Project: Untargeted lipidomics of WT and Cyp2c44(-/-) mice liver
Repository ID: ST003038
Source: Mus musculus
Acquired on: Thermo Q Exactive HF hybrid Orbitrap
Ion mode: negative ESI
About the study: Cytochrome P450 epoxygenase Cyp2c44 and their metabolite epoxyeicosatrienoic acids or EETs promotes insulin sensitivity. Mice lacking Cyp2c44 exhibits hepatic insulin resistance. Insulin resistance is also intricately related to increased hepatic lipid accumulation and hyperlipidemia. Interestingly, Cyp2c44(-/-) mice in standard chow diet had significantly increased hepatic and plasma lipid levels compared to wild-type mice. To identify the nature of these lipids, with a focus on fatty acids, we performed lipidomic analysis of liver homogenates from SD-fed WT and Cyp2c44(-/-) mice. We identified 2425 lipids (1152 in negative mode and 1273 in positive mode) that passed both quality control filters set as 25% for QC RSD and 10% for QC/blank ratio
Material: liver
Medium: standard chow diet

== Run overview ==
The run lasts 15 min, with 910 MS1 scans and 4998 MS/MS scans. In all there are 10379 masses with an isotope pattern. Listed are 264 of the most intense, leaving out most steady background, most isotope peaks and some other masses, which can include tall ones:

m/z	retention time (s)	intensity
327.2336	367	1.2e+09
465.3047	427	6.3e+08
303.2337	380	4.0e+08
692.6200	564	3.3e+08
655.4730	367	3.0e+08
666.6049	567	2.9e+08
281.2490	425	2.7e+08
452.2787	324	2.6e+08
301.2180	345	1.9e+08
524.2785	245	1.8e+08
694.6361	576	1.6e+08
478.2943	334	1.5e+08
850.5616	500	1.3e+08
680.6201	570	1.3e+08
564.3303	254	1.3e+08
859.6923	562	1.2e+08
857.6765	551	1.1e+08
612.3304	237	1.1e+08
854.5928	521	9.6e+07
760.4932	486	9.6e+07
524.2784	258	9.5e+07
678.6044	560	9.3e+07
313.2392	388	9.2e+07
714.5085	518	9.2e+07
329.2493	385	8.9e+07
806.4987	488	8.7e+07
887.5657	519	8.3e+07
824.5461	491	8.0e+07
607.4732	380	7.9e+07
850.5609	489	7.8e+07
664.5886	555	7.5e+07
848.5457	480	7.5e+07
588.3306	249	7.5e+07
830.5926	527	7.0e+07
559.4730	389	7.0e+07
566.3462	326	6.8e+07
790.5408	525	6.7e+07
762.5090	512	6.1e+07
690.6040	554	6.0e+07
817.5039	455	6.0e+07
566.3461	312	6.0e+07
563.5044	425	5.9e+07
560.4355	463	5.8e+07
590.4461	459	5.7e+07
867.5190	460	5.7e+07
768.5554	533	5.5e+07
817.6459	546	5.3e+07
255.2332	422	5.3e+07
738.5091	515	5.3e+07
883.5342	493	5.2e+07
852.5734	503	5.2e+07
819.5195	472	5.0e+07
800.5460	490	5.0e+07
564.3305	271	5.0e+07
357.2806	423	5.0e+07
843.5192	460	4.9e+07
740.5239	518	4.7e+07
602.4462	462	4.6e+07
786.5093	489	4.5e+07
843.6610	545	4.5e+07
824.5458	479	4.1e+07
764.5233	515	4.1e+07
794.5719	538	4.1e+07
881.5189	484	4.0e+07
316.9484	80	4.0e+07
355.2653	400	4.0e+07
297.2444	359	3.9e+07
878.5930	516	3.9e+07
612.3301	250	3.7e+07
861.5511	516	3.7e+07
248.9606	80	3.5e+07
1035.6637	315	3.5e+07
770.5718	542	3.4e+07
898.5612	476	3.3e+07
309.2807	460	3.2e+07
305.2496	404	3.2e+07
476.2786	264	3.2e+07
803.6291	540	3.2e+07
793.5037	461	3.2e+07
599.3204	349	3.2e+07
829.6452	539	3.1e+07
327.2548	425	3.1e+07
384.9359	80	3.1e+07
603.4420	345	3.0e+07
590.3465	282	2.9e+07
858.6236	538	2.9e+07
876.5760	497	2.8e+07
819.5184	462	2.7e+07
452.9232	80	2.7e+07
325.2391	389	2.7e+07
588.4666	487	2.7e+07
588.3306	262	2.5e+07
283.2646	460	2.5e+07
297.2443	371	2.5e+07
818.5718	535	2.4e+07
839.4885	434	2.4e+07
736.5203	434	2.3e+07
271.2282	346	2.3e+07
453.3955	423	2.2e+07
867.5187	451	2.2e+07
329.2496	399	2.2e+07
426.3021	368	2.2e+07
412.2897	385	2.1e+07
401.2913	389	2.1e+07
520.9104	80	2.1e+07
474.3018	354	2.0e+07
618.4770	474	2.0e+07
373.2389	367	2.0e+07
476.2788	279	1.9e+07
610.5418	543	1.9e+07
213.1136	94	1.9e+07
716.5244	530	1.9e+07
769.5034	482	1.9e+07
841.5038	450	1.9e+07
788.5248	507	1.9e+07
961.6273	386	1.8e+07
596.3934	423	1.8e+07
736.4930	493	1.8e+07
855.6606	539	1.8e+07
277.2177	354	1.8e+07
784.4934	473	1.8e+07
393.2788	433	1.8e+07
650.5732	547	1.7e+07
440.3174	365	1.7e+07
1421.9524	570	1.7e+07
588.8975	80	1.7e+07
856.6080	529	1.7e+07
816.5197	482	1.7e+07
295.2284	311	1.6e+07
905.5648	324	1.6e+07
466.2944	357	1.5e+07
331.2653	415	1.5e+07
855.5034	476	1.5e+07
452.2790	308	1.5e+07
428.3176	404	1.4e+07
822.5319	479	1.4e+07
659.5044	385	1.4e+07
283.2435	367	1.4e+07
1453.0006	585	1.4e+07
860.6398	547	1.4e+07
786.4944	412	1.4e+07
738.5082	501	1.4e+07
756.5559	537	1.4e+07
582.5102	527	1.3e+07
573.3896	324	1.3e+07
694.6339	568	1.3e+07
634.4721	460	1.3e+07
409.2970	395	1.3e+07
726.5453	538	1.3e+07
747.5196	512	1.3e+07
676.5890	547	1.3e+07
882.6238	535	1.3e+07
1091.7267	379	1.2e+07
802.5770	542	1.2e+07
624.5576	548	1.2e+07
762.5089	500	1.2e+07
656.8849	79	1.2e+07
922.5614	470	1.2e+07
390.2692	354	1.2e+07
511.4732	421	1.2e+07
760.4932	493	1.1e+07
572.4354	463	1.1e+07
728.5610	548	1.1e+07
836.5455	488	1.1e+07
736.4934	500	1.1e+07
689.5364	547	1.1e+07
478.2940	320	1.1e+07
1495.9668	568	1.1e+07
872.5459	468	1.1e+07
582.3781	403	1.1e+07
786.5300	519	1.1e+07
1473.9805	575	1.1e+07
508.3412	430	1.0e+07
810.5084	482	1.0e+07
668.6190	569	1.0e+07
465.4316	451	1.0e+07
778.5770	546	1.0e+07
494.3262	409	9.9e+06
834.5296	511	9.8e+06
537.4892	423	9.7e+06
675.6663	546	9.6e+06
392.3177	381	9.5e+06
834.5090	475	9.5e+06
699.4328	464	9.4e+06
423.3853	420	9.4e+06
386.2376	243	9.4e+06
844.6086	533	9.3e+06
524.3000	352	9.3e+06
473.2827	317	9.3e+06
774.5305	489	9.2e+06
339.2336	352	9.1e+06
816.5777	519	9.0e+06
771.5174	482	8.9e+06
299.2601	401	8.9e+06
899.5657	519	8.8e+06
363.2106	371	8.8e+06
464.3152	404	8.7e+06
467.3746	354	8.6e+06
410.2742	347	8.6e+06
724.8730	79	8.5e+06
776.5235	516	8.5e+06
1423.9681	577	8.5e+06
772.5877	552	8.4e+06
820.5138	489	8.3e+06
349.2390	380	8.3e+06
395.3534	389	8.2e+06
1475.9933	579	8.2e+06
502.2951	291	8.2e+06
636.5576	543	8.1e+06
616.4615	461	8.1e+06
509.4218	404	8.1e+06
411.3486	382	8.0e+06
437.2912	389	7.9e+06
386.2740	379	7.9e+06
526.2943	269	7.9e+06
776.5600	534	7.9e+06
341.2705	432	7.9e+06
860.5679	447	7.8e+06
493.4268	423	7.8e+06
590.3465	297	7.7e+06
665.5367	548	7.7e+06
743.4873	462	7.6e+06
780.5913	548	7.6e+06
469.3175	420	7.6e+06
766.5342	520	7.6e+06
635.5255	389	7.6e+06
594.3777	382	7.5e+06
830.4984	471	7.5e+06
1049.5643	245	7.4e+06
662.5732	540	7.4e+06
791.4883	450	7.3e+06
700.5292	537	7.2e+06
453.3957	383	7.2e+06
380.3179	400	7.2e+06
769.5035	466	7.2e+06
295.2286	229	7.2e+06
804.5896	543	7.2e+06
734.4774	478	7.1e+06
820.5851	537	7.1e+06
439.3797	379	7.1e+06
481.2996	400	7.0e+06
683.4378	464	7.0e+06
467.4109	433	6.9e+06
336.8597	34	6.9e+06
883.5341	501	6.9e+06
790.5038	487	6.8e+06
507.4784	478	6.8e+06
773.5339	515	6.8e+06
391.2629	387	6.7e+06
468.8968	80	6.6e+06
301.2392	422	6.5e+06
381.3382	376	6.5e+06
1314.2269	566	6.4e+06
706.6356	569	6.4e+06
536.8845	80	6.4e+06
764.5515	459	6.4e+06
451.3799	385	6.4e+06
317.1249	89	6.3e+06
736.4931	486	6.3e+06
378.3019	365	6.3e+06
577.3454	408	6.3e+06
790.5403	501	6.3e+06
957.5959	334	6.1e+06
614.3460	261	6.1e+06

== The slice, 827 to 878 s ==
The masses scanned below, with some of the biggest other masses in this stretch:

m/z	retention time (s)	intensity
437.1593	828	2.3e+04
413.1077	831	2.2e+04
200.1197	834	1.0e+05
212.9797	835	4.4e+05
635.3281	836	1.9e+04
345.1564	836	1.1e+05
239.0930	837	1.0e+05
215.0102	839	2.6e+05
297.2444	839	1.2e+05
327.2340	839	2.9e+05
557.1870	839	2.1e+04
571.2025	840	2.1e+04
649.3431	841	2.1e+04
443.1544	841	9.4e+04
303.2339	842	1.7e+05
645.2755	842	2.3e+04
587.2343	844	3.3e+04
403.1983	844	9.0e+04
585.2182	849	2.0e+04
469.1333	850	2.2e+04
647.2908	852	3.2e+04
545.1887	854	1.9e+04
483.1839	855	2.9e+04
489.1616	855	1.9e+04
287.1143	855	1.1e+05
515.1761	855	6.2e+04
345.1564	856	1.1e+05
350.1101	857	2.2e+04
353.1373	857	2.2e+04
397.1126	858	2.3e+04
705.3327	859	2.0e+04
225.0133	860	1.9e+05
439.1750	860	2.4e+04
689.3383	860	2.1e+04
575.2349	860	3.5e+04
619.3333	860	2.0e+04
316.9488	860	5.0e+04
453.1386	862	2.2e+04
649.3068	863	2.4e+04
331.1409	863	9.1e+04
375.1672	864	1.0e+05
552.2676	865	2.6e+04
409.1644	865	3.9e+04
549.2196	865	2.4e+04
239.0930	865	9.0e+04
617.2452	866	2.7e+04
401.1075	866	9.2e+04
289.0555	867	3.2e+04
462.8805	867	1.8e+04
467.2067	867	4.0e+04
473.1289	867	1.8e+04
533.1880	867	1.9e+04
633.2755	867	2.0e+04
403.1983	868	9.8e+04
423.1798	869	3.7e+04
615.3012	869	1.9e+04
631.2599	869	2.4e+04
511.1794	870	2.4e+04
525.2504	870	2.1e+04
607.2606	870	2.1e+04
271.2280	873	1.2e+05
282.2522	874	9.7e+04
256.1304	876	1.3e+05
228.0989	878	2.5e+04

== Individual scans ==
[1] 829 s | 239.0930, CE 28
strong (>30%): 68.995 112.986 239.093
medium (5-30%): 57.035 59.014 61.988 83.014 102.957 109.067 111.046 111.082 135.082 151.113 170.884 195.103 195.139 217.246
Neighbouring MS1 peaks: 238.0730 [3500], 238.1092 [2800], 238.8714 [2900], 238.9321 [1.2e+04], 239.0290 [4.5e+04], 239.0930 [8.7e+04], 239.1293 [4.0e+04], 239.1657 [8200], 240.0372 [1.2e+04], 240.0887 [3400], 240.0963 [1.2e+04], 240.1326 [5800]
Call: Ion formula C12H15O5-; adduct and structure open. Another ion of the same compound would help confirm this. Much of the strong signal is not assigned to this ion. The spectrum may be mixed.

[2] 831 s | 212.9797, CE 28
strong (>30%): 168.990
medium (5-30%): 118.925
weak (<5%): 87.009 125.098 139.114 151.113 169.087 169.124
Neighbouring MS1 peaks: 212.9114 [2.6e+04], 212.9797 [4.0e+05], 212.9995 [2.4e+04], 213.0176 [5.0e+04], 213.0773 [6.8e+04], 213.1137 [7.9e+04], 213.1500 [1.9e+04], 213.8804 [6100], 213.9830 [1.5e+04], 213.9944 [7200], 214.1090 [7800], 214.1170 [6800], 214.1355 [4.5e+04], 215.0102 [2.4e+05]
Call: [M-H]- of C4HF7O2; best candidate, uncertain: PFBA, O=C(O)C(F)(F)C(F)(F)C(F)(F)F. Estimated probability 0.58. Likely class: Alkyl halides.
Assigned peaks: m/z 168.990 C3F7- loss of CO2
Ranked candidates for C4HF7O2 [M-H]-: PFBA, O=C(O)C(F)(F)C(F)(F)C(F)(F)F, p=58%; other, p=42%

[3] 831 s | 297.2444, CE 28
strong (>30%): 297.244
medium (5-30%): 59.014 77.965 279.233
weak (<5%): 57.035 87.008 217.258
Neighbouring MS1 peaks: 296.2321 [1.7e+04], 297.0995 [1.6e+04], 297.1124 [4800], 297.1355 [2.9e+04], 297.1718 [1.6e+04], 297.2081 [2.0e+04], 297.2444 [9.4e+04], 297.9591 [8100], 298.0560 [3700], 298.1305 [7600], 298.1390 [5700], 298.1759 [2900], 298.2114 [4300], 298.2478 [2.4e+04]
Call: Ion formula probably C18H33O3-. Estimated probability 0.73.
Assigned peaks: m/z 57.035 C3H5O-; m/z 59.014 C2H3O2-; m/z 87.008 C3H3O3-; m/z 279.233 C18H31O2- loss of H2O; m/z 297.244 C18H33O3- precursor

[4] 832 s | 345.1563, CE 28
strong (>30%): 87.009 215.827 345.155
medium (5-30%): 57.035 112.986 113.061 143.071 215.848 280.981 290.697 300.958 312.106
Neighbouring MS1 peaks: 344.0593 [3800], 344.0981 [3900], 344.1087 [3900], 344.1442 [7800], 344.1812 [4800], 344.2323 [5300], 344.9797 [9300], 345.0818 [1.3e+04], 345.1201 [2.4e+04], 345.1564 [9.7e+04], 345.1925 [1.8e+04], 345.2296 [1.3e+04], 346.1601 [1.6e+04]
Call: Ion formula probably C16H25O8-. This scan alone may not settle the call.

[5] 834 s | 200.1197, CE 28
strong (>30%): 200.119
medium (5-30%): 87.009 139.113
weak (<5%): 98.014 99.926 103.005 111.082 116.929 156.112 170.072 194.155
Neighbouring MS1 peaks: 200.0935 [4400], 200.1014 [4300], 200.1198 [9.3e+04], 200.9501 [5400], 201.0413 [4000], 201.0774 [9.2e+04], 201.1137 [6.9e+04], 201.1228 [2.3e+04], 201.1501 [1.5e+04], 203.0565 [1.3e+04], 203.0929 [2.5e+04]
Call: Fragments with one fitting formula: 139.113 C9H15O-.

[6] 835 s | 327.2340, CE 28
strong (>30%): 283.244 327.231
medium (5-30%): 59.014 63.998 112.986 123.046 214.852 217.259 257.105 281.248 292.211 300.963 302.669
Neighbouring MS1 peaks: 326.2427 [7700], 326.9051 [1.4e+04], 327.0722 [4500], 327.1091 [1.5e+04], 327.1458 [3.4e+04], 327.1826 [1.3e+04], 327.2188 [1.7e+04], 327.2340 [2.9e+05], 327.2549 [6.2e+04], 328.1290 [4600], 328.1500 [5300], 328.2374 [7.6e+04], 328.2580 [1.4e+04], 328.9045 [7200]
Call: Losses from the precursor: CO2 to 283.244. Fragments with one fitting formula: 123.046 C7H7O2-, 59.014 C2H3O2-.

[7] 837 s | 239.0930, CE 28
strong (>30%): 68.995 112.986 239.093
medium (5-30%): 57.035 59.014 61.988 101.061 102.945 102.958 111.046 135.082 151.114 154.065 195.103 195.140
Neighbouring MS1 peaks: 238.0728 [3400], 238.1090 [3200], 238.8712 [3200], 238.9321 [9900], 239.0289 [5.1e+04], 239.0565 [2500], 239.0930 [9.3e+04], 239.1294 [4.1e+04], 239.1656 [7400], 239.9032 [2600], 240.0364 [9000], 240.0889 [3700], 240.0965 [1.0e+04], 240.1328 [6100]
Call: Ion formula probably C12H15O5-. Another ion of the same compound would help confirm this. Much of the strong signal is not assigned to this ion. The spectrum may be mixed.

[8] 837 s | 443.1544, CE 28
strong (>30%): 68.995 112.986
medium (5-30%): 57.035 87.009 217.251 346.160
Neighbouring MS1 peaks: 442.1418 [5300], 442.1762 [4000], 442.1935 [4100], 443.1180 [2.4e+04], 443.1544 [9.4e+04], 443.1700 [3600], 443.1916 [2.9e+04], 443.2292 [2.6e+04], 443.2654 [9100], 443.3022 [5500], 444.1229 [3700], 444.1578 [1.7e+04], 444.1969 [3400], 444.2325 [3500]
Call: Fragments with one fitting formula: 87.009 C3H3O3-, 57.035 C3H5O-. The spectrum may be mixed.

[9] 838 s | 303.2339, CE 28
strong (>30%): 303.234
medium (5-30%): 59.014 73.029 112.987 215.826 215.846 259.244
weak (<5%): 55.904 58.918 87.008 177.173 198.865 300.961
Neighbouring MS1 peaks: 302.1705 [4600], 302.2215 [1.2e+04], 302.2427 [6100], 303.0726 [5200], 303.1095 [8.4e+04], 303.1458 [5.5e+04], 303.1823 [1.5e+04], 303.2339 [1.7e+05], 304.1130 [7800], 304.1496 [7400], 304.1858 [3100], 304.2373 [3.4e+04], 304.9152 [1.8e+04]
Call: Ion formula probably C20H31O2-.

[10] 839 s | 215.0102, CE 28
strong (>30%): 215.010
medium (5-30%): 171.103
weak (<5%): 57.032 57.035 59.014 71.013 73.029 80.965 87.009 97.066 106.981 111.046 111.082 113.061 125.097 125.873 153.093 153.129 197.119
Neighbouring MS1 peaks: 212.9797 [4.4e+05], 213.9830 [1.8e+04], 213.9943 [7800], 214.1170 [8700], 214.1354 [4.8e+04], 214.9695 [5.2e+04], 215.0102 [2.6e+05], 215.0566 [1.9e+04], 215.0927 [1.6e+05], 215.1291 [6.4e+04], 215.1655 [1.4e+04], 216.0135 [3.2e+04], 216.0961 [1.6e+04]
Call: Fragments with one fitting formula: 111.046 C6H7O2-, 87.009 C3H3O3-, 59.014 C2H3O2-, 57.035 C3H5O-. The spectrum may be mixed.

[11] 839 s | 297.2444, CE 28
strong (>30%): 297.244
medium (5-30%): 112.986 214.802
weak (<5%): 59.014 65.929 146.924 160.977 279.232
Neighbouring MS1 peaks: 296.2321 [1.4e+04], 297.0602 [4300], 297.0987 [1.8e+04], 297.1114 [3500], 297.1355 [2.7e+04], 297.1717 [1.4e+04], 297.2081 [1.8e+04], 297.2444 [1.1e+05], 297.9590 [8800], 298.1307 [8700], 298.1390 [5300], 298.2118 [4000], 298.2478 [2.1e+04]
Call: Ion formula probably C18H33O3-.

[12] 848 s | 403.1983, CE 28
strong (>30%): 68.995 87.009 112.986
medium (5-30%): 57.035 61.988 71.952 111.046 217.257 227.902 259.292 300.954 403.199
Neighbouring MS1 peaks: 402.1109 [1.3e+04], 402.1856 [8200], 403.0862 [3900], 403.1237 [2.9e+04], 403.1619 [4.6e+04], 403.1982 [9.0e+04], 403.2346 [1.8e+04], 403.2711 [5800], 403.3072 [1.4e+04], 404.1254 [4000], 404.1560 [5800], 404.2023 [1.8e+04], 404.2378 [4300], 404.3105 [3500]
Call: Fragments with one fitting formula: 87.009 C3H3O3-, 57.035 C3H5O-. The spectrum may be mixed.

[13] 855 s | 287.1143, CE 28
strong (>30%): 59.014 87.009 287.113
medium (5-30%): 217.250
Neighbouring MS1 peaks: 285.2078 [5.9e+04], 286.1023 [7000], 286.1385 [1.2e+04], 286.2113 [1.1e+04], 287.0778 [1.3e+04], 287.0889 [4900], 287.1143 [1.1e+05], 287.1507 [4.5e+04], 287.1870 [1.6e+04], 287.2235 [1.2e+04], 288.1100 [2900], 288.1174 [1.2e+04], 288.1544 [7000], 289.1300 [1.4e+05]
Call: Ion formula C13H19O7-; adduct and structure open. Estimated probability 0.99.
Assigned peaks: m/z 59.014 C2H3O2-; m/z 87.009 C3H3O3-; m/z 287.113 C13H19O7- precursor

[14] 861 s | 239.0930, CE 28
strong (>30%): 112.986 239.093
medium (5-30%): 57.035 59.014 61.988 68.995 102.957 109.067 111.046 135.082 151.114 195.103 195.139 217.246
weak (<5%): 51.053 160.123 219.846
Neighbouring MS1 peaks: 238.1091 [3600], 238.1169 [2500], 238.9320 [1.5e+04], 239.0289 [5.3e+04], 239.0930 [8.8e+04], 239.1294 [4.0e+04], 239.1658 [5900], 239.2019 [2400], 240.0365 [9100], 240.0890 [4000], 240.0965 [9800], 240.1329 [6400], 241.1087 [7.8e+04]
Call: Ion formula probably C12H15O5-. Another ion of the same compound would help confirm this. Much of the strong signal is not assigned to this ion. The spectrum may be mixed.

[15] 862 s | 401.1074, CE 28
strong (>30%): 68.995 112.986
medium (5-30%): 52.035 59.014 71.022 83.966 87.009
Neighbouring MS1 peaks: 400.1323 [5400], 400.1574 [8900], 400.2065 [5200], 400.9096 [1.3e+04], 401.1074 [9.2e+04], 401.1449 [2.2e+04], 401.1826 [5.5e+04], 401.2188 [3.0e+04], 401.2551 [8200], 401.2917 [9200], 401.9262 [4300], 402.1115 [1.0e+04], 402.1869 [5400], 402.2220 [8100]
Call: Fragments with one fitting formula: 87.009 C3H3O3-, 59.014 C2H3O2-. The spectrum may be mixed.

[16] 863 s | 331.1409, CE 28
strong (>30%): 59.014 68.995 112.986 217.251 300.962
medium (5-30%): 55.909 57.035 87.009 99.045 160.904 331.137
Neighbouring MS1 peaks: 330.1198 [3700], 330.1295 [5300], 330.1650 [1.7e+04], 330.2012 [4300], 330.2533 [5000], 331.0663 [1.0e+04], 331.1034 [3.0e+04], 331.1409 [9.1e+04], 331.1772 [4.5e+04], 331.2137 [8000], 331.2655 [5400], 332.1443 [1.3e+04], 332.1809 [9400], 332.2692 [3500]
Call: Fragments with one fitting formula: 99.045 C5H7O2-, 87.009 C3H3O3-, 59.014 C2H3O2-, 57.035 C3H5O-. The spectrum may be mixed.

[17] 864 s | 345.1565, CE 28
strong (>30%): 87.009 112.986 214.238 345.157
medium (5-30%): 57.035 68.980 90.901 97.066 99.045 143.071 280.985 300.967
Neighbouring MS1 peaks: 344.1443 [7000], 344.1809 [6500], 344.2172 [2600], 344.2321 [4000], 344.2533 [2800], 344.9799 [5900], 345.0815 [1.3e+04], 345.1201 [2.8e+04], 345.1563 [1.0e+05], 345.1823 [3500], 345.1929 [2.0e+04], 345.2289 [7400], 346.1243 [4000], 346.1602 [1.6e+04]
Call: Ion formula probably C16H25O8-. This scan alone may not settle the call.

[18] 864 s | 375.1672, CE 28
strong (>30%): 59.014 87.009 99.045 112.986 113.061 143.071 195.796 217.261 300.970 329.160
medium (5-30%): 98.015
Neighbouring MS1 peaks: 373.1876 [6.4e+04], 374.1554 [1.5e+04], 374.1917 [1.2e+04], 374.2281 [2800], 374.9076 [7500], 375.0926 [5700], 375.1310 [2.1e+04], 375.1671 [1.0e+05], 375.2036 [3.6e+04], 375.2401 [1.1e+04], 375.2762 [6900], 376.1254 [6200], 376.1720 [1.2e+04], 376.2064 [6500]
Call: Ion formula probably C17H27O9-. This scan alone may not settle the call. Estimated probability 0.76.
Assigned peaks: m/z 59.014 C2H3O2-; m/z 87.009 C3H3O3-; m/z 99.045 C5H7O2-; m/z 113.061 C6H9O2-; m/z 143.071 C7H11O3-; m/z 329.160 C16H25O7- loss of CH2O2

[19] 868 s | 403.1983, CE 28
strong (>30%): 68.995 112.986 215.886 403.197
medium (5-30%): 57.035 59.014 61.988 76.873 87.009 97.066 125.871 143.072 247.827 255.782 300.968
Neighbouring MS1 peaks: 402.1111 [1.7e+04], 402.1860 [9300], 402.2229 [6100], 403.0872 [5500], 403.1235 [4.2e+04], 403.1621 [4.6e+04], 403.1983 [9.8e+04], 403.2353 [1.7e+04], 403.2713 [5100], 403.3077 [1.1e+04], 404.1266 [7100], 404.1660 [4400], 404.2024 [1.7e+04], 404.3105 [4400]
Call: Ion formula probably C19H31O9-. The call may need more than this one scan. Much of the strong signal is not assigned to this ion. The spectrum may be mixed.

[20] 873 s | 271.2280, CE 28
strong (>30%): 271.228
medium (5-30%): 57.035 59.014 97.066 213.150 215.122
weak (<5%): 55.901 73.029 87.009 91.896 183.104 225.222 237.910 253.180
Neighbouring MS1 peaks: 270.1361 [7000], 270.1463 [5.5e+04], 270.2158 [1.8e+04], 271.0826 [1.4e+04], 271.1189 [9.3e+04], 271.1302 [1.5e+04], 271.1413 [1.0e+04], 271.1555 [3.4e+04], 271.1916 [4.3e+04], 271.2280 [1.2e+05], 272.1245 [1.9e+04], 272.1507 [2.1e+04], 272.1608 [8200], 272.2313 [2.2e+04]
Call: Ion formula C16H31O3-; adduct and structure open. Estimated probability 0.98.
Assigned peaks: m/z 57.035 C3H5O-; m/z 59.014 C2H3O2-; m/z 73.029 C3H5O2- loss of C13H26O; m/z 87.009 C3H3O3- loss of C13H28; m/z 97.066 C6H9O- loss of C10H22O2; m/z 213.150 C12H21O3- loss of C4H10; m/z 225.222 C15H29O- loss of CH2O2; m/z 271.228 C16H31O3- precursor

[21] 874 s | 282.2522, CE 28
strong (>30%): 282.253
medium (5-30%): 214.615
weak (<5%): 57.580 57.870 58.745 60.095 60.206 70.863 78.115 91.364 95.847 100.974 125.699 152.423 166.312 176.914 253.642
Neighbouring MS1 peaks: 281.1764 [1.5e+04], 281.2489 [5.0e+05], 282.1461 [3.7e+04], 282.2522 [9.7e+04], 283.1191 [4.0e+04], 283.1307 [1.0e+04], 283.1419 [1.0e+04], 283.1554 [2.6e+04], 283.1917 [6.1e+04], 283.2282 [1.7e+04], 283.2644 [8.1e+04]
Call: Ion formula probably C18H33O2-. The selected precursor is its M+1 isotope peak.

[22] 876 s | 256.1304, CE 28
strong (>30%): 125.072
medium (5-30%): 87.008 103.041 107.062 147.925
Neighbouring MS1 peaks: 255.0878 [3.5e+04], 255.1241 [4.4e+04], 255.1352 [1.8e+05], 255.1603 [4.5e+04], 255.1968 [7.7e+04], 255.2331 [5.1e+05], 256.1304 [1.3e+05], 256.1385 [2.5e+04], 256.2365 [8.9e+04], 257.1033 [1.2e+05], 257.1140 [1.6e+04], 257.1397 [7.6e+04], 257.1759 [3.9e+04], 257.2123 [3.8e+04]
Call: Ion formula probably C11H18N3O4-. Estimated probability 0.52. The spectrum may be mixed.
Assigned peaks: m/z 87.008 C3H3O3- loss of C8H15N3O; m/z 103.041 C4H7O3- loss of C7H11N3O; m/z 107.062 C6H7N2- loss of C5H11NO4; m/z 125.072 C6H9N2O- loss of C5H9NO3

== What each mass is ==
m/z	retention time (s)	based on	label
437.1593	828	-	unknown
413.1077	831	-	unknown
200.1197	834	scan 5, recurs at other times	unknown (perhaps background, or a peak's tail)
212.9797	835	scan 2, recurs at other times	tentatively PFBA, C4HF7O2 [M-H]-, usually a lab contaminant (perhaps background, or a peak's tail)
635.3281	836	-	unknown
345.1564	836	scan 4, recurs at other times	tentatively C16H25O8- (perhaps background, or a peak's tail)
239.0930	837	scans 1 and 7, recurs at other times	probably C12H15O5- (the spectrum may be mixed) (perhaps background, or a peak's tail)
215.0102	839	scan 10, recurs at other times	unknown (perhaps background, or a peak's tail)
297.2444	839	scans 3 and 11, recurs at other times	tentatively C18H33O3- (perhaps background, or a peak's tail)
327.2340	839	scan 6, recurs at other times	unknown (perhaps background, or a peak's tail)
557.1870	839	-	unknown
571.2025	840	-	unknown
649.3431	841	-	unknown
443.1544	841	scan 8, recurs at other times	unknown (perhaps background, or a peak's tail)
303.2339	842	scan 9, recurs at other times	tentatively C20H31O2- (perhaps background, or a peak's tail)
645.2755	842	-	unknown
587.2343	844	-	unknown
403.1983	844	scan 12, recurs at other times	unknown (perhaps background, or a peak's tail)
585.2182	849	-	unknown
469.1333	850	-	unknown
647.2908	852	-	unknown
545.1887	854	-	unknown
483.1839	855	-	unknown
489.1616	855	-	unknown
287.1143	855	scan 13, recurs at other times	C13H19O7- (perhaps background, or a peak's tail)
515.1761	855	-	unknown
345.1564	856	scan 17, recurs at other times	tentatively C16H25O8- (perhaps background, or a peak's tail)
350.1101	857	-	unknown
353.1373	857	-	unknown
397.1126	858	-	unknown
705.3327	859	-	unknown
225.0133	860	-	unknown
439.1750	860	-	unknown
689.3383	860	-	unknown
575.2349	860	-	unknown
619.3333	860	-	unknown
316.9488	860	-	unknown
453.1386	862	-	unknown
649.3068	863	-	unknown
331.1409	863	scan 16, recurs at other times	unknown (perhaps background, or a peak's tail)
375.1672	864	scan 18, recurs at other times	tentatively C17H27O9- (perhaps background, or a peak's tail)
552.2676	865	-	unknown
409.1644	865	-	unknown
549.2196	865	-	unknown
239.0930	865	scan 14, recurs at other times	tentatively C12H15O5- (the spectrum may be mixed) (perhaps background, or a peak's tail)
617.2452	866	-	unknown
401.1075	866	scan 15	unknown
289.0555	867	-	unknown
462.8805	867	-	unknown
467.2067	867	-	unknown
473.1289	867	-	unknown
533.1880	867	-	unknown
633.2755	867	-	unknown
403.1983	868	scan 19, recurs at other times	tentatively C19H31O9- (the spectrum may be mixed) (perhaps background, or a peak's tail)
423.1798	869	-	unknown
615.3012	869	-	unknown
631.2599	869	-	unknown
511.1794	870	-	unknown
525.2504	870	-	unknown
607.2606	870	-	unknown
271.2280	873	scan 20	C16H31O3-
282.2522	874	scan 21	perhaps an isotope peak of C18H33O2-
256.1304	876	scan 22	tentatively C11H18N3O4- (the spectrum may be mixed)
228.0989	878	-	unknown